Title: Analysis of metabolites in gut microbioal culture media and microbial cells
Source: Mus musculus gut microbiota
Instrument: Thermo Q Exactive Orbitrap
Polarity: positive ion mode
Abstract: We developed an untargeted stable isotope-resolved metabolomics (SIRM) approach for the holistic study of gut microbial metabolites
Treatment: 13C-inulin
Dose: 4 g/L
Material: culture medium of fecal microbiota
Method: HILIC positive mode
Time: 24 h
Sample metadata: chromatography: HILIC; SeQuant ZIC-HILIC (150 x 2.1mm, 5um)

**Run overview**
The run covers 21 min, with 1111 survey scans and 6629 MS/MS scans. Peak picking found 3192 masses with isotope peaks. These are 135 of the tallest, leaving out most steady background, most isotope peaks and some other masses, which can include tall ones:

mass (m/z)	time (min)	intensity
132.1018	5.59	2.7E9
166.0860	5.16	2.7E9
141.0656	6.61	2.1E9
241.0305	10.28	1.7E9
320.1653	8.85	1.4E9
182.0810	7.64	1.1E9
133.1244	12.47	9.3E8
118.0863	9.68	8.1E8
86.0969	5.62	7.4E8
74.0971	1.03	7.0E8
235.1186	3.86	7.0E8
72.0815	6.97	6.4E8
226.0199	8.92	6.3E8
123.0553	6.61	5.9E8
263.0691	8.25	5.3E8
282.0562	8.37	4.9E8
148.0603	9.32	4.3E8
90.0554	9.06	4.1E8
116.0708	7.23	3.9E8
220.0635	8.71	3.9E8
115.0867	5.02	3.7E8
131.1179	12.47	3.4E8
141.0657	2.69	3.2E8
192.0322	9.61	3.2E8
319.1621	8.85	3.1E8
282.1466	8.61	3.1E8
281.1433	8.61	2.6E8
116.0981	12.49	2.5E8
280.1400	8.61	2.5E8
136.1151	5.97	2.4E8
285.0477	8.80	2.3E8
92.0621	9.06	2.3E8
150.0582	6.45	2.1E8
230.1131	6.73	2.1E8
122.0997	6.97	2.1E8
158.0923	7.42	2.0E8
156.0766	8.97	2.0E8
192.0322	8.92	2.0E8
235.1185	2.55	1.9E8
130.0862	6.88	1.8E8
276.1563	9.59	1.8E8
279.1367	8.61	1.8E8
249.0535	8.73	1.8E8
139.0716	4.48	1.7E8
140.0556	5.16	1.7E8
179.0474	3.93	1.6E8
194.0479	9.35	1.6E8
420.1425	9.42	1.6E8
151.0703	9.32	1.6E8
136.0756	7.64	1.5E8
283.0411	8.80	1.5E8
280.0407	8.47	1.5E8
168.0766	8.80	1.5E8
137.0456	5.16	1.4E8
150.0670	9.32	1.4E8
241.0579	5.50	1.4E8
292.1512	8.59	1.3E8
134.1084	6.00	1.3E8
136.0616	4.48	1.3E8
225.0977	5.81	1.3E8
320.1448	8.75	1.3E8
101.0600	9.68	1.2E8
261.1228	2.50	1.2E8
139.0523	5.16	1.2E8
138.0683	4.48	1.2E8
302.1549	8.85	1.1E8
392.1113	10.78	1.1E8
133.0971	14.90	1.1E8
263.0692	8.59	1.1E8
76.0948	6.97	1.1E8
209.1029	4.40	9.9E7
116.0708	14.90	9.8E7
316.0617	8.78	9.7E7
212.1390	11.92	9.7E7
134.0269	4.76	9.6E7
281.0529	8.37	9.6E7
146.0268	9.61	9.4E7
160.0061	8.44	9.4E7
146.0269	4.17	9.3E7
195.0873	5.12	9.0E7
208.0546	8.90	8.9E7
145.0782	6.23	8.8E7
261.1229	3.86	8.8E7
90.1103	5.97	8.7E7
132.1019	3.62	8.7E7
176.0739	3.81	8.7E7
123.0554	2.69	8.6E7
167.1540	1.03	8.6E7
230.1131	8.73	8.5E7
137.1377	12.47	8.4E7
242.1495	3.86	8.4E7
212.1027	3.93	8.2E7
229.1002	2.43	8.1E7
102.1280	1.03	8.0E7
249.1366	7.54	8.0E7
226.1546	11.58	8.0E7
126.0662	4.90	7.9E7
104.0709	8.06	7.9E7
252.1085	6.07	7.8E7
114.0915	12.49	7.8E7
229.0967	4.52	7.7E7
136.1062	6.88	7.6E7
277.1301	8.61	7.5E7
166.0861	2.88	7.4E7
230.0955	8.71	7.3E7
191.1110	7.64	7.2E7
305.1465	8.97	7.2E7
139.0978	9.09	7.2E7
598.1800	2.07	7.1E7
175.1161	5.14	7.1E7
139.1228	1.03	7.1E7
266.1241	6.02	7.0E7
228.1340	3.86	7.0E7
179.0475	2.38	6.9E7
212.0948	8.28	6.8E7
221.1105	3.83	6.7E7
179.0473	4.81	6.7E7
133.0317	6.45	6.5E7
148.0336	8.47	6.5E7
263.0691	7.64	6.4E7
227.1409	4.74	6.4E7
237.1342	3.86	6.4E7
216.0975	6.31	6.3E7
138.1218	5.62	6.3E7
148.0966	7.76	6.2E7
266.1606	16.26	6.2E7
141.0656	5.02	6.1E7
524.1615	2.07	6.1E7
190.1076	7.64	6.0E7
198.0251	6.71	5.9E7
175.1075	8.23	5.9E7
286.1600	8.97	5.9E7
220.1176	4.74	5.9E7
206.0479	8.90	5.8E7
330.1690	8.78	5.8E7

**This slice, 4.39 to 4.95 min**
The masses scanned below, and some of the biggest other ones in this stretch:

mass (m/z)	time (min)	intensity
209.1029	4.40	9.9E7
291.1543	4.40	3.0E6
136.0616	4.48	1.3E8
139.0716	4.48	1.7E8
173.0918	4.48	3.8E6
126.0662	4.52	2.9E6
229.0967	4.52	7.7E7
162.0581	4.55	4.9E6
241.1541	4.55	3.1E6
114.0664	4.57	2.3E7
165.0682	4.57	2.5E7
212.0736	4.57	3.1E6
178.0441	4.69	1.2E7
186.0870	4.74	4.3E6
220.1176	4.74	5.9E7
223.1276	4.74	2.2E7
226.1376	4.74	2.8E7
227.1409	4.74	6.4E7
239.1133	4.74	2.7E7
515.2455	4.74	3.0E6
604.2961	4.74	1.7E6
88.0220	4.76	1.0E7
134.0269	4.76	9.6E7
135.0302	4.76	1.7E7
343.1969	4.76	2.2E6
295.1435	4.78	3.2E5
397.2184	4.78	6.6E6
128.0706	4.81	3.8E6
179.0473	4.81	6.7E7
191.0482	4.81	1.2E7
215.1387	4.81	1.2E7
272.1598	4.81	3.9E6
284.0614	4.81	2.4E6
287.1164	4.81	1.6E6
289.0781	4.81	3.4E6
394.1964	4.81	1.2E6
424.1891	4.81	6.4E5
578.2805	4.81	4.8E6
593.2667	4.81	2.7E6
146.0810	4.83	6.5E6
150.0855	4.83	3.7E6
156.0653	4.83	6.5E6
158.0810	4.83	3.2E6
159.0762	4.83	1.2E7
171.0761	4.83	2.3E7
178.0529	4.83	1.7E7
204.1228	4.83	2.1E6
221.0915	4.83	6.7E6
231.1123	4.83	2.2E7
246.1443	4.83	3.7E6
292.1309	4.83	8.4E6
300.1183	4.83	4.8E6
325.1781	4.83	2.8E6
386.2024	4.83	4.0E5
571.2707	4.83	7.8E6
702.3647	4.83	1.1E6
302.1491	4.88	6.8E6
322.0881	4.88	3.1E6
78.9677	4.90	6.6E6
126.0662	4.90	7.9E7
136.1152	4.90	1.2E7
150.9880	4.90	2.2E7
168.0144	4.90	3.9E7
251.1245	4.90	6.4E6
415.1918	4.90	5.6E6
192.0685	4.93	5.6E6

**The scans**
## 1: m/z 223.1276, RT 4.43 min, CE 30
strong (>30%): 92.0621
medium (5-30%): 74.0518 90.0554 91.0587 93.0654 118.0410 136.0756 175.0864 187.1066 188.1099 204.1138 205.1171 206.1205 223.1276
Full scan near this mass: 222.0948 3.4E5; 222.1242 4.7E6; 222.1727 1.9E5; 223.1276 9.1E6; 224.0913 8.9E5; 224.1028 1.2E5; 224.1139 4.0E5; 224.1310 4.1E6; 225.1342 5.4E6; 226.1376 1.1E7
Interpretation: Precursor loses H2O to 205.1171, 2 H2O to 187.1066. Small ions: 90.0554 C3H8NO2+.

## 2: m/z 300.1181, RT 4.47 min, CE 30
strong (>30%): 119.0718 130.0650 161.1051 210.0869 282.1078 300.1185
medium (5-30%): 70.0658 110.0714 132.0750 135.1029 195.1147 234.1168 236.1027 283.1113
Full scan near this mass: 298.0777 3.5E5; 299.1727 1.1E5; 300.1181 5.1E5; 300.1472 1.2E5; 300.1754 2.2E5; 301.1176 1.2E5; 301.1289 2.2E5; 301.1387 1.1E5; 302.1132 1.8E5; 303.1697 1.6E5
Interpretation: Precursor loses H2O to 282.1078, CH2O2 + H2O to 236.1027. Formula candidates: C12H18N3O6+, score 0.75. Top candidate: [M+H]+ of C12H17N3O6. Under C12H18N3O6+: peaks explained: 282.1078 C12H16N3O5+, 236.1027 C11H14N3O3+, 210.0869 C9H12N3O3+, 130.0650 C9H8N+, 110.0714 C5H8N3+, 70.0658 C4H8N+.

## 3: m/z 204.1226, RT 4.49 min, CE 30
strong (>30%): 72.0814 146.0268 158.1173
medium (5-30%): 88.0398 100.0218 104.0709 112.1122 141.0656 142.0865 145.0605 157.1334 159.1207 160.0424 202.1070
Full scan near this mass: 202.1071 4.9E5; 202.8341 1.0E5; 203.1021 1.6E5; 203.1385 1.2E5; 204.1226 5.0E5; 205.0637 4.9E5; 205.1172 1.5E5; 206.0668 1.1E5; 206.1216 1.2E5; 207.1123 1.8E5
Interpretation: Ion formula C9H18NO4+; adduct and structure open. Confidence 1.00.
Fragment ions: 72.0814 C4H10N+; 88.0398 C3H6NO2+; 104.0709 C4H10NO2+; 112.1122 C7H14N+ loss of C2H4O4; 142.0865 C7H12NO2+ loss of C2H6O2; 158.1173 C8H16NO2+ loss of CH2O2

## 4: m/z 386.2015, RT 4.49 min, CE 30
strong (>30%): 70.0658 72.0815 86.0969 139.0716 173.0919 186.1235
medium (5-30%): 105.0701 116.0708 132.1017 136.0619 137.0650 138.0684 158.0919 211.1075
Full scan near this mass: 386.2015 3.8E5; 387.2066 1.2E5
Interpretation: Small ions: 173.0919 C7H13N2O3+, 158.0919 C6H12N3O2+, 136.0619 C5H6N5+, 132.1017 C6H14NO2+, 116.0708 C5H10NO2+, 105.0701 C8H9+, 86.0969 C5H12N+, 72.0815 C4H10N+, 70.0658 C4H8N+. Often a marker: 86.0969 (leucine or isoleucine immonium), 70.0658 (proline immonium); isomers are possible.

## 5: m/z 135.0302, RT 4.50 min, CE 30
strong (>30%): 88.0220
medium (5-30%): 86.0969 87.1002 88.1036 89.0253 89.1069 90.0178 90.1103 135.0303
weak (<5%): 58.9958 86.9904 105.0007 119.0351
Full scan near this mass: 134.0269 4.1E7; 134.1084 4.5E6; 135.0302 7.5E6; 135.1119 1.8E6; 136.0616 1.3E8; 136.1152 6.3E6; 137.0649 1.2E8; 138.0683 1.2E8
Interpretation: [M+H]+ of C4H7NO2S, probably Thiazolidine-4-carboxylic acid, O=C(O)C1CSCN1. Confidence 0.80. Likely class: Carboxylic acids and derivatives. What was isolated is the M+1 isotope of that ion.

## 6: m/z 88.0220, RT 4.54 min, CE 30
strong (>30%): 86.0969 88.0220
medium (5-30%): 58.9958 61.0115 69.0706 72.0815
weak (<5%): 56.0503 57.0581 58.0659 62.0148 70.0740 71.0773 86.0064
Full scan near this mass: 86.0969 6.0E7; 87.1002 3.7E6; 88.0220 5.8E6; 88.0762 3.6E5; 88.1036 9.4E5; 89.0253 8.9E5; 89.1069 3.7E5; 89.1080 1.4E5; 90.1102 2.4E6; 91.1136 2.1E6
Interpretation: Precursor loses HCN to 61.0115.

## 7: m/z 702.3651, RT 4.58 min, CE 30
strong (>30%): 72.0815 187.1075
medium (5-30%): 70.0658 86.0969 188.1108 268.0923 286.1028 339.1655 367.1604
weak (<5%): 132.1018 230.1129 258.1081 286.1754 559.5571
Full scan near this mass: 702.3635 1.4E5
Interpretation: Small ions: 86.0969 C5H12N+, 72.0815 C4H10N+, 70.0658 C4H8N+. Often a marker: 70.0658 (proline immonium); isomers are possible.

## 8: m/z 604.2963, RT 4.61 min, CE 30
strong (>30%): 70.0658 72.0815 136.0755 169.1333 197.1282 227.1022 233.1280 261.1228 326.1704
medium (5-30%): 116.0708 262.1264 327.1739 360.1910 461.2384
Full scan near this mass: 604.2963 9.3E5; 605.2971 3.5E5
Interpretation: Ion C29H42N5O9+, likely [M+H]+ of C29H41N5O9; structure open. Confidence 0.98.
Structure candidates for C29H41N5O9 [M+H]+, most likely first: beta-casochemotide-1, CC(C)C(NC(=O)C1CCCN1C(=O)C(N)Cc1ccc(O)cc1)C(=O)NC(CCC(=O)O)C(=O)N1CCCC1C(=O)O, p=0.56; something else, p=0.44
Fragment ions: 70.0658 C4H8N+; 72.0815 C4H10N+; 116.0708 C5H10NO2+; 136.0755 C8H10NO+; 169.1333 C9H17N2O+; 197.1282 C10H17N2O2+; 227.1022 C10H15N2O4+; 233.1280 C13H17N2O2+; 261.1228 C14H17N2O3+; 326.1704 C15H24N3O5+; 360.1910 C19H26N3O4+; 461.2384 C23H33N4O6+

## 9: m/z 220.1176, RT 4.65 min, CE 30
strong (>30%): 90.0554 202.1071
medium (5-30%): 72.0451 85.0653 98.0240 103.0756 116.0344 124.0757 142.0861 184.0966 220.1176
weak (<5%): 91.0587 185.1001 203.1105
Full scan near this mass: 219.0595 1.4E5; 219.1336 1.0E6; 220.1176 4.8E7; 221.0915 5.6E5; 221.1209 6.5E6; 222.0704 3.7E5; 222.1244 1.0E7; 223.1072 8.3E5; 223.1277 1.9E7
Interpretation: Neutral formula C9H17NO5 ([M+H]+); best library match pantothenic acid, SMILES CC(C)(CO)C(O)C(=O)NCCC(=O)O.
Fragment ions: 72.0451 C3H6NO+; 85.0653 C5H9O+; 90.0554 C3H8NO2+; 98.0240 C4H4NO2+; 103.0756 C5H11O2+; 116.0344 C4H6NO3+; 124.0757 C7H10NO+; 142.0861 C7H12NO2+ loss of C2H6O3; 184.0966 C9H14NO3+ loss of 2 H2O; 202.1071 C9H16NO4+ loss of H2O; 220.1176 precursor

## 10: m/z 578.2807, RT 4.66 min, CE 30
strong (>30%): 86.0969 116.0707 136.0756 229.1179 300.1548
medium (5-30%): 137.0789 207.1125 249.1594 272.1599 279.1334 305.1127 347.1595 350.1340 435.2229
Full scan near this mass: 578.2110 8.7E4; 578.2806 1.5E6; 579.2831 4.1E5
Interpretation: Tentatively CC(C)CC(NC(=O)C(CC(=O)O)NC(=O)C(N)Cc1ccc(O)cc1)C(=O)NC(C)C(=O)N1CCCC1C(=O)O or a related isomer (C27H39N5O9, [M+H]+). Confidence 0.52. Likely class: Polypeptides.
Fragment ions: 86.0969 C5H12N+; 116.0707 C5H10NO2+; 136.0756 C8H10NO+; 207.1125 C11H15N2O2+; 229.1179 C10H17N2O4+; 249.1594 C14H21N2O2+; 272.1599 C12H22N3O4+; 279.1334 C14H19N2O4+; 300.1548 C13H22N3O5+; 305.1127 C15H17N2O5+; 347.1595 C18H23N2O5+; 350.1340 C16H20N3O6+; 435.2229 C21H31N4O6+

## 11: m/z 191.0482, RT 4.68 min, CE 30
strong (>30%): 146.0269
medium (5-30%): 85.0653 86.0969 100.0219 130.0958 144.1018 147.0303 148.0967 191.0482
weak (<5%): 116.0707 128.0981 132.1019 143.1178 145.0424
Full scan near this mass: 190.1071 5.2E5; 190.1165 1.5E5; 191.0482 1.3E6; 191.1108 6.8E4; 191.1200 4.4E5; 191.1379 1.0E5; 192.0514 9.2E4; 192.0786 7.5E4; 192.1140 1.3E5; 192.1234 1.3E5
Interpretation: Ion C6H11N2O3S+, likely [M+H]+ of C6H10N2O3S; structure open. Confidence 0.83. Likely class: Carboxylic acids and derivatives.
Fragment ions: 85.0653 C5H9O+; 100.0219 C4H6NS+ loss of C2H5NO3; 116.0707 C5H10NO2+ loss of CHNOS; 145.0424 C5H9N2OS+ loss of CH2O2; 146.0269 C5H8NO2S+ loss of CH3NO; 191.0482 precursor

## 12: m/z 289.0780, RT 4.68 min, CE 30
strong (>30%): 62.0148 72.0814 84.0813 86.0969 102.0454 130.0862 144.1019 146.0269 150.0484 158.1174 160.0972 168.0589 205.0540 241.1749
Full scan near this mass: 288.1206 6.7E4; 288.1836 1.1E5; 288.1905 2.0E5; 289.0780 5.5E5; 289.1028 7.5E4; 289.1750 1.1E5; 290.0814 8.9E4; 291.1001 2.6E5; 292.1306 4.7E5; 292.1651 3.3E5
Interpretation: Small ions: 130.0862 C6H12NO2+, 86.0969 C5H12N+, 84.0813 C5H10N+, 72.0814 C4H10N+. Often a marker: 86.0969 (leucine or isoleucine immonium), 84.0813 (lysine or pipecolate immonium); isomers are possible.

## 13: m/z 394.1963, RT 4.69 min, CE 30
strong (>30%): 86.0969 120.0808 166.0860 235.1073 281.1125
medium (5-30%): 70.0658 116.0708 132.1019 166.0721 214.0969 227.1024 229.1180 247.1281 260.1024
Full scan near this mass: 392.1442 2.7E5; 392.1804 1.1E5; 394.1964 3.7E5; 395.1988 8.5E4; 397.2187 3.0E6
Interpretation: Ion C19H28N3O6+, likely [M+H]+ of C19H27N3O6; structure open. Confidence 0.93.
Fragment ions: 70.0658 C4H8N+; 86.0969 C5H12N+; 116.0708 C5H10NO2+; 120.0808 C8H10N+; 132.1019 C6H14NO2+; 166.0721 C5H12NO5+; 166.0860 C9H12NO2+; 214.0969 C12H12N3O+; 227.1024 C10H15N2O4+; 229.1180 C10H17N2O4+; 235.1073 C12H15N2O3+; 247.1281 C10H19N2O5+; 260.1024 C13H14N3O3+; 281.1125 C13H17N2O5+

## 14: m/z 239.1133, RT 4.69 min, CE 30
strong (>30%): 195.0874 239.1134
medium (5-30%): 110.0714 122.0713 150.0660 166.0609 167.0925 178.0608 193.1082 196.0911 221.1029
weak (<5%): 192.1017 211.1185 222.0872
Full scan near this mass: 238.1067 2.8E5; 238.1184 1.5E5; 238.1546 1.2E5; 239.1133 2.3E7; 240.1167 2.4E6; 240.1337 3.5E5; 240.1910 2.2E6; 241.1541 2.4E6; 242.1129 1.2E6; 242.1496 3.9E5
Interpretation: Ion C10H15N4O3+, likely [M+H]+ of C10H14N4O3; structure open. Confidence 0.90.
Structure candidates for C10H14N4O3 [M+H]+, most likely first: CC(O)C1NC(=O)C(Cc2cnc[nH]2)NC1=O (in silico), p=0.16; something else, p=0.84
Fragment ions: 110.0714 C5H8N3+; 122.0713 C6H8N3+; 150.0660 C7H8N3O+ loss of C3H7NO2; 166.0609 C7H8N3O2+ loss of C3H7NO; 167.0925 C7H11N4O+ loss of C3H4O2; 178.0608 C8H8N3O2+ loss of C2H7NO; 193.1082 C9H13N4O+ loss of CH2O2; 195.0874 C8H11N4O2+ loss of C2H4O; 211.1185 C9H15N4O2+ loss of CO; 221.1029 C10H13N4O2+ loss of H2O; 239.1134 precursor

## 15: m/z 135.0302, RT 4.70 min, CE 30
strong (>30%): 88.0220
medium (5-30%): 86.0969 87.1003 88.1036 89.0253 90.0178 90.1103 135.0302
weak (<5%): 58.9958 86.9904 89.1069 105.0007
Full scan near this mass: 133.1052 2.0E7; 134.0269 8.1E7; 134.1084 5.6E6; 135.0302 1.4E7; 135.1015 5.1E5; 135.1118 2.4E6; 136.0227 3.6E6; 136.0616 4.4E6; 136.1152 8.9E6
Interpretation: [M+H]+ of C4H7NO2S, probably Thiazolidine-4-carboxylic acid, O=C(O)C1CSCN1. What was isolated is the M+1 isotope of that ion. Confidence 0.80.

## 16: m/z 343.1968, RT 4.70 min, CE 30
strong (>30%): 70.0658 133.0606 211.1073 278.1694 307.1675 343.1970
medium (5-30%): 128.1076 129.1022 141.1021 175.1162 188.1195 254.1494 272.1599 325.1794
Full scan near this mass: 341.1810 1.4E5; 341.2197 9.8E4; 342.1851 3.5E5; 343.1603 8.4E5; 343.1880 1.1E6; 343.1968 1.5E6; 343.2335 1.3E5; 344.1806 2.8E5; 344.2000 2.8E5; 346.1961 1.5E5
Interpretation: Ion C15H27N4O5+, likely [M+H]+ of C15H26N4O5; structure open. Confidence 0.93.
Fragment ions: 70.0658 C4H8N+; 128.1076 C7H14NO+; 129.1022 C6H13N2O+; 133.0606 C4H9N2O3+; 141.1021 C7H13N2O+; 188.1195 C13H16O+•; 211.1073 C10H15N2O3+; 254.1494 C12H20N3O3+ loss of C3H7NO2; 272.1599 C12H22N3O4+ loss of C3H5NO; 343.1970 precursor

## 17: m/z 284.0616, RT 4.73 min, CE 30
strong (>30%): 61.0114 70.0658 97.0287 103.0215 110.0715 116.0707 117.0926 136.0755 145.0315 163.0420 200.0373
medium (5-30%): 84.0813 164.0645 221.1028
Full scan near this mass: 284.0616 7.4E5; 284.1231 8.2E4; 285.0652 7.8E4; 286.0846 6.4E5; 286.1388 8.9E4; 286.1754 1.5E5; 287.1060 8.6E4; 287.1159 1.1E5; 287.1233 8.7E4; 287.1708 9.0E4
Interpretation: Small ions: 70.0658 C4H8N+. Often a marker: 70.0658 (proline immonium); isomers are possible.

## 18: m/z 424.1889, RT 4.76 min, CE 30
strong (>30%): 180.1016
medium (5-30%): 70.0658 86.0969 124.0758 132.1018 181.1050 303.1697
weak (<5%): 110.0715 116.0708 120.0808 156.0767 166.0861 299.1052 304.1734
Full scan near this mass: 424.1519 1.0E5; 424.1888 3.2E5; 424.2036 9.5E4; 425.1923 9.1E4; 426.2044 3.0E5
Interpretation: Small ions: 132.1018 C6H14NO2+, 124.0758 C7H10NO+, 86.0969 C5H12N+, 70.0658 C4H8N+. Formula candidates: C20H30N3O5S+, score 0.13.

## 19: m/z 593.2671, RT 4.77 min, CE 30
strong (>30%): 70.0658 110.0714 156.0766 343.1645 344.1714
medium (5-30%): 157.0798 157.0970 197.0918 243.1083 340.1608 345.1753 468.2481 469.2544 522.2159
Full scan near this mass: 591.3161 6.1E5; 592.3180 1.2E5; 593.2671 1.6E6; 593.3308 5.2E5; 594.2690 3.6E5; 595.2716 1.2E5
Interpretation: Small ions: 157.0970 C7H13N2O2+, 156.0766 C6H10N3O2+, 110.0714 C5H8N3+, 70.0658 C4H8N+. Often a marker: 110.0714 (histidine immonium), 70.0658 (proline immonium); isomers are possible.

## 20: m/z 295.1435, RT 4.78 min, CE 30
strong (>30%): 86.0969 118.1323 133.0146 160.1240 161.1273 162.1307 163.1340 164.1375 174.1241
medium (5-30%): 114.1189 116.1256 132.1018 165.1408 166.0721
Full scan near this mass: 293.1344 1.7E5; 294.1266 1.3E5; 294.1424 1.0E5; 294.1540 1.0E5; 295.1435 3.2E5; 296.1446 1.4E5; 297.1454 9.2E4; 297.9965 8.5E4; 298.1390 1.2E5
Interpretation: Small ions: 174.1241 C7H16N3O2+, 132.1018 C6H14NO2+, 86.0969 C5H12N+. Often a marker: 86.0969 (leucine or isoleucine immonium); isomers are possible.

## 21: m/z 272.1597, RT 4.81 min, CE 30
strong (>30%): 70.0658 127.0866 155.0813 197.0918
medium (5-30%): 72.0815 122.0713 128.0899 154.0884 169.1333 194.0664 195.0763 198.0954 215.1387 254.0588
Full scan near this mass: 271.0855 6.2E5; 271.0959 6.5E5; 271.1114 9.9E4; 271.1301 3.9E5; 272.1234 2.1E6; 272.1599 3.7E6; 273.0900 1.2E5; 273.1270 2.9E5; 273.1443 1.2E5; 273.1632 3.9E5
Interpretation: Elutes with scan 10, whose fragments include this mass, so it may be a piece formed before the scan. Without that clue: Tentatively Gly-Pro-Val, CC(C)C(NC(=O)C1CCCN1C(=O)CN)C(=O)O or a related isomer (C12H21N3O4, [M+H]+). Confidence 0.61. Likely class: Polypeptides.
Fragment ions: 70.0658 C4H8N+; 72.0815 C4H10N+; 122.0713 C6H8N3+; 127.0866 C6H11N2O+; 155.0813 C7H11N2O2+; 169.1333 C9H17N2O+; 195.0763 C9H11N2O3+; 197.0918 C9H13N2O3+ loss of C3H9NO; 215.1387 C10H19N2O3+ loss of C2H3NO

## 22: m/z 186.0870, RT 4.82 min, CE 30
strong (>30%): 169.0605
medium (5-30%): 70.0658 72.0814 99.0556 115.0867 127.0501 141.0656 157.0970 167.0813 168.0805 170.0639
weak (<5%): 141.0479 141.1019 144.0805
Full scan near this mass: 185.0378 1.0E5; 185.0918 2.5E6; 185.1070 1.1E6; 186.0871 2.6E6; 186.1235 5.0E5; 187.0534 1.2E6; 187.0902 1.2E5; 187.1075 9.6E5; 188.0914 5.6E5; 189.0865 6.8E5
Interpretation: Ion formula C7H12N3O3+; adduct and structure open. Confidence 1.00.
Structure candidates for C7H11N3O3 [M+H]+, most likely first: 2-(5-methyl-3,6-dioxopiperazin-2-yl)acetamide, CC1NC(=O)C(CC(N)=O)NC1=O, p=0.13; something else, p=0.87
Fragment ions: 70.0658 C4H8N+; 72.0814 C4H10N+; 99.0556 C4H7N2O+ loss of C3H5NO2; 115.0867 C5H11N2O+ loss of C2HNO2; 127.0501 C5H7N2O2+ loss of C2H5NO; 141.0656 C6H9N2O2+ loss of CH3NO; 169.0605 C7H9N2O3+ loss of NH3

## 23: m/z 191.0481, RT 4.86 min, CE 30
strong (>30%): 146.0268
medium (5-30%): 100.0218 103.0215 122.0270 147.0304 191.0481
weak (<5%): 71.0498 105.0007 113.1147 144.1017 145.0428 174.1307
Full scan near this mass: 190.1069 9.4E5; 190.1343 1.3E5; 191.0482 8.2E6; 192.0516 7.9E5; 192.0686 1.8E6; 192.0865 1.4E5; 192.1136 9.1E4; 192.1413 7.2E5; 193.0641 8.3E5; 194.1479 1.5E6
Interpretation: Ion C6H11N2O3S+, likely [M+H]+ of C6H10N2O3S; structure open. Confidence 0.84.
Fragment ions: 71.0498 C4H7O+; 100.0218 C4H6NS+ loss of C2H5NO3; 103.0215 C4H7OS+ loss of C2H4N2O2; 122.0270 C3H8NO2S+ loss of C3H3NO; 146.0268 C5H8NO2S+ loss of CH3NO; 191.0481 precursor

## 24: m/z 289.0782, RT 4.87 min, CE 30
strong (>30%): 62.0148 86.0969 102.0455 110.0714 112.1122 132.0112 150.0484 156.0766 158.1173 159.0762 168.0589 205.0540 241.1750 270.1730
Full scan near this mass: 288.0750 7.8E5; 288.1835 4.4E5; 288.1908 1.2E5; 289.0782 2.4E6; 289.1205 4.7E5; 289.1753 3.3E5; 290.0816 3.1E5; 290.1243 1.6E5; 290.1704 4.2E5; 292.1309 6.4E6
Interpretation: Small ions: 159.0762 C6H11N2O3+, 156.0766 C6H10N3O2+, 86.0969 C5H12N+. Often a marker: 86.0969 (leucine or isoleucine immonium); isomers are possible. Formula candidates: C10H17N4O2S2+, score 0.13.

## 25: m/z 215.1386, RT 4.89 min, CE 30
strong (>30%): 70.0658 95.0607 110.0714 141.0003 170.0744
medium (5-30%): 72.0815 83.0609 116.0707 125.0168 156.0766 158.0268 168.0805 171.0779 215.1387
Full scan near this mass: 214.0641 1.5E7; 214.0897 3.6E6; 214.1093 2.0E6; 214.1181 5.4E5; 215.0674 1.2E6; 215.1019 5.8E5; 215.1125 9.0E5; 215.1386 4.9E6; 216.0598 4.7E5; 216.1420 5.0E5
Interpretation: Ion C10H19N2O3+, likely [M+H]+ of C10H18N2O3; structure open.

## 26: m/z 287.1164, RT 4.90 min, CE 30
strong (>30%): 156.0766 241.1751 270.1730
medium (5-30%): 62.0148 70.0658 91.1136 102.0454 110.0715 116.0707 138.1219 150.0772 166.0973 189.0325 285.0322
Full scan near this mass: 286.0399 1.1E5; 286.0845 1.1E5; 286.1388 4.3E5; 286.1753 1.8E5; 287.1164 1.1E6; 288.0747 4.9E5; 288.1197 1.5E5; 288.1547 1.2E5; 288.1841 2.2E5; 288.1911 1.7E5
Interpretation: Small ions: 166.0973 C8H12N3O+, 156.0766 C6H10N3O2+, 116.0707 C5H10NO2+, 110.0715 C5H8N3+, 70.0658 C4H8N+. Often a marker: 110.0715 (histidine immonium), 70.0658 (proline immonium); isomers are possible.

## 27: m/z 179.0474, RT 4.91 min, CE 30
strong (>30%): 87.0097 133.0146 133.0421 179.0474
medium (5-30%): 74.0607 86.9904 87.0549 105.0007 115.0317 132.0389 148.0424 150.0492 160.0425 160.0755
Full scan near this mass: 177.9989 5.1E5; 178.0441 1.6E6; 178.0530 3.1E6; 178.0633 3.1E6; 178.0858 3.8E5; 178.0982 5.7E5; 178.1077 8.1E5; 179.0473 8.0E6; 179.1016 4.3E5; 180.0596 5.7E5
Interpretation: Precursor loses CH2O2 to 133.0421, CH2O2 + H2O to 115.0317. Small ions: 87.0549 C3H7N2O+, 74.0607 C3H8NO+.

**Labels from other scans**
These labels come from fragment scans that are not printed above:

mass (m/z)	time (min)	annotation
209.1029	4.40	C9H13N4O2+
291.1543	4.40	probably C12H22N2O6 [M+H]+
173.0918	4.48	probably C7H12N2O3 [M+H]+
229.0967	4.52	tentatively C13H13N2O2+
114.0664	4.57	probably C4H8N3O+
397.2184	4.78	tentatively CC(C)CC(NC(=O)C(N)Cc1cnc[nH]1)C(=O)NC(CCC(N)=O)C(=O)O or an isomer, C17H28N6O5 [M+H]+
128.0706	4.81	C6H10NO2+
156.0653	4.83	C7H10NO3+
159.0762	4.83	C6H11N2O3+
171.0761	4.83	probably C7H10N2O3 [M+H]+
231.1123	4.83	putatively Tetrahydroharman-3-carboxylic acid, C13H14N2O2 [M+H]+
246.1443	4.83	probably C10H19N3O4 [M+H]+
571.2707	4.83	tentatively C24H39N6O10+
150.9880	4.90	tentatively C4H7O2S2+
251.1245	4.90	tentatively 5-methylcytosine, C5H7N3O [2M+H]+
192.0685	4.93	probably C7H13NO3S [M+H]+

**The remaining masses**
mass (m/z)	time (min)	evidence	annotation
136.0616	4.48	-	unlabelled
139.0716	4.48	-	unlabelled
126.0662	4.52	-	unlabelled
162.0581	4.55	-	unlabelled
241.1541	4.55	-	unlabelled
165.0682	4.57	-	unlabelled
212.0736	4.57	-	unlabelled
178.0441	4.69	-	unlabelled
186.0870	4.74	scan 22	C7H12N3O3+
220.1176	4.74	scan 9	putatively pantothenic acid, C9H17NO5 [M+H]+
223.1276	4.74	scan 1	unlabelled
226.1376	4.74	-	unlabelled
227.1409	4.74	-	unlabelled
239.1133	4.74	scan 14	probably C10H14N4O3 [M+H]+
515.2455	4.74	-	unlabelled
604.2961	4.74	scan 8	probably C29H41N5O9 [M+H]+
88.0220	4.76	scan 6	unlabelled
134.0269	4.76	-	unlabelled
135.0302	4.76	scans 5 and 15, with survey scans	probably an isotope peak of 134.0269
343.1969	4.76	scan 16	probably C15H26N4O5 [M+H]+
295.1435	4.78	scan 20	unlabelled
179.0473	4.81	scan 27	unlabelled
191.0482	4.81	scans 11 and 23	probably C6H10N2O3S [M+H]+
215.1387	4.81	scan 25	probably C10H18N2O3 [M+H]+
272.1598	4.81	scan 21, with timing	tentatively Gly-Pro-Val or an isomer, C12H21N3O4 [M+H]+, though it may just be an in-source fragment of the molecule that gives 578.2805 (C27H39N5O9)
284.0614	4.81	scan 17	unlabelled
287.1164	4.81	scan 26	unlabelled
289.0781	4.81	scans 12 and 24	unlabelled
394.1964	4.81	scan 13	probably C19H27N3O6 [M+H]+
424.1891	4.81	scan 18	unlabelled
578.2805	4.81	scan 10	tentatively CC(C)CC(NC(=O)C(CC(=O)O)NC(=O)C(N)Cc1ccc(O)cc1)C(=O)NC(C)C(=O)N1CCCC1C(=O)O or an isomer, C27H39N5O9 [M+H]+
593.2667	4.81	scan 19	unlabelled
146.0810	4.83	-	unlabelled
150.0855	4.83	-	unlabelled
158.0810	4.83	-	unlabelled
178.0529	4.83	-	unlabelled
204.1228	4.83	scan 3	C9H18NO4+
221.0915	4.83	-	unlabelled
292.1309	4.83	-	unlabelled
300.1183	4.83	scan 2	unlabelled
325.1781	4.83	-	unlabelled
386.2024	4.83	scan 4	unlabelled
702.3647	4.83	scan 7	unlabelled
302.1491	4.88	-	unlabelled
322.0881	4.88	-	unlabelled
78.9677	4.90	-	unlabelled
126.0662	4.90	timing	probably [M+H]+ of the molecule that gives 251.1245 (tentatively 5-methylcytosine)
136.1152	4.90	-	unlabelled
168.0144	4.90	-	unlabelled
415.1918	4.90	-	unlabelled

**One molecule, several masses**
- At 4.90 min, 2 masses probably come from one molecule, tentatively 5-methylcytosine (C5H7N3O): 251.1245 [2M+H]+ and 126.0662 [M+H]+.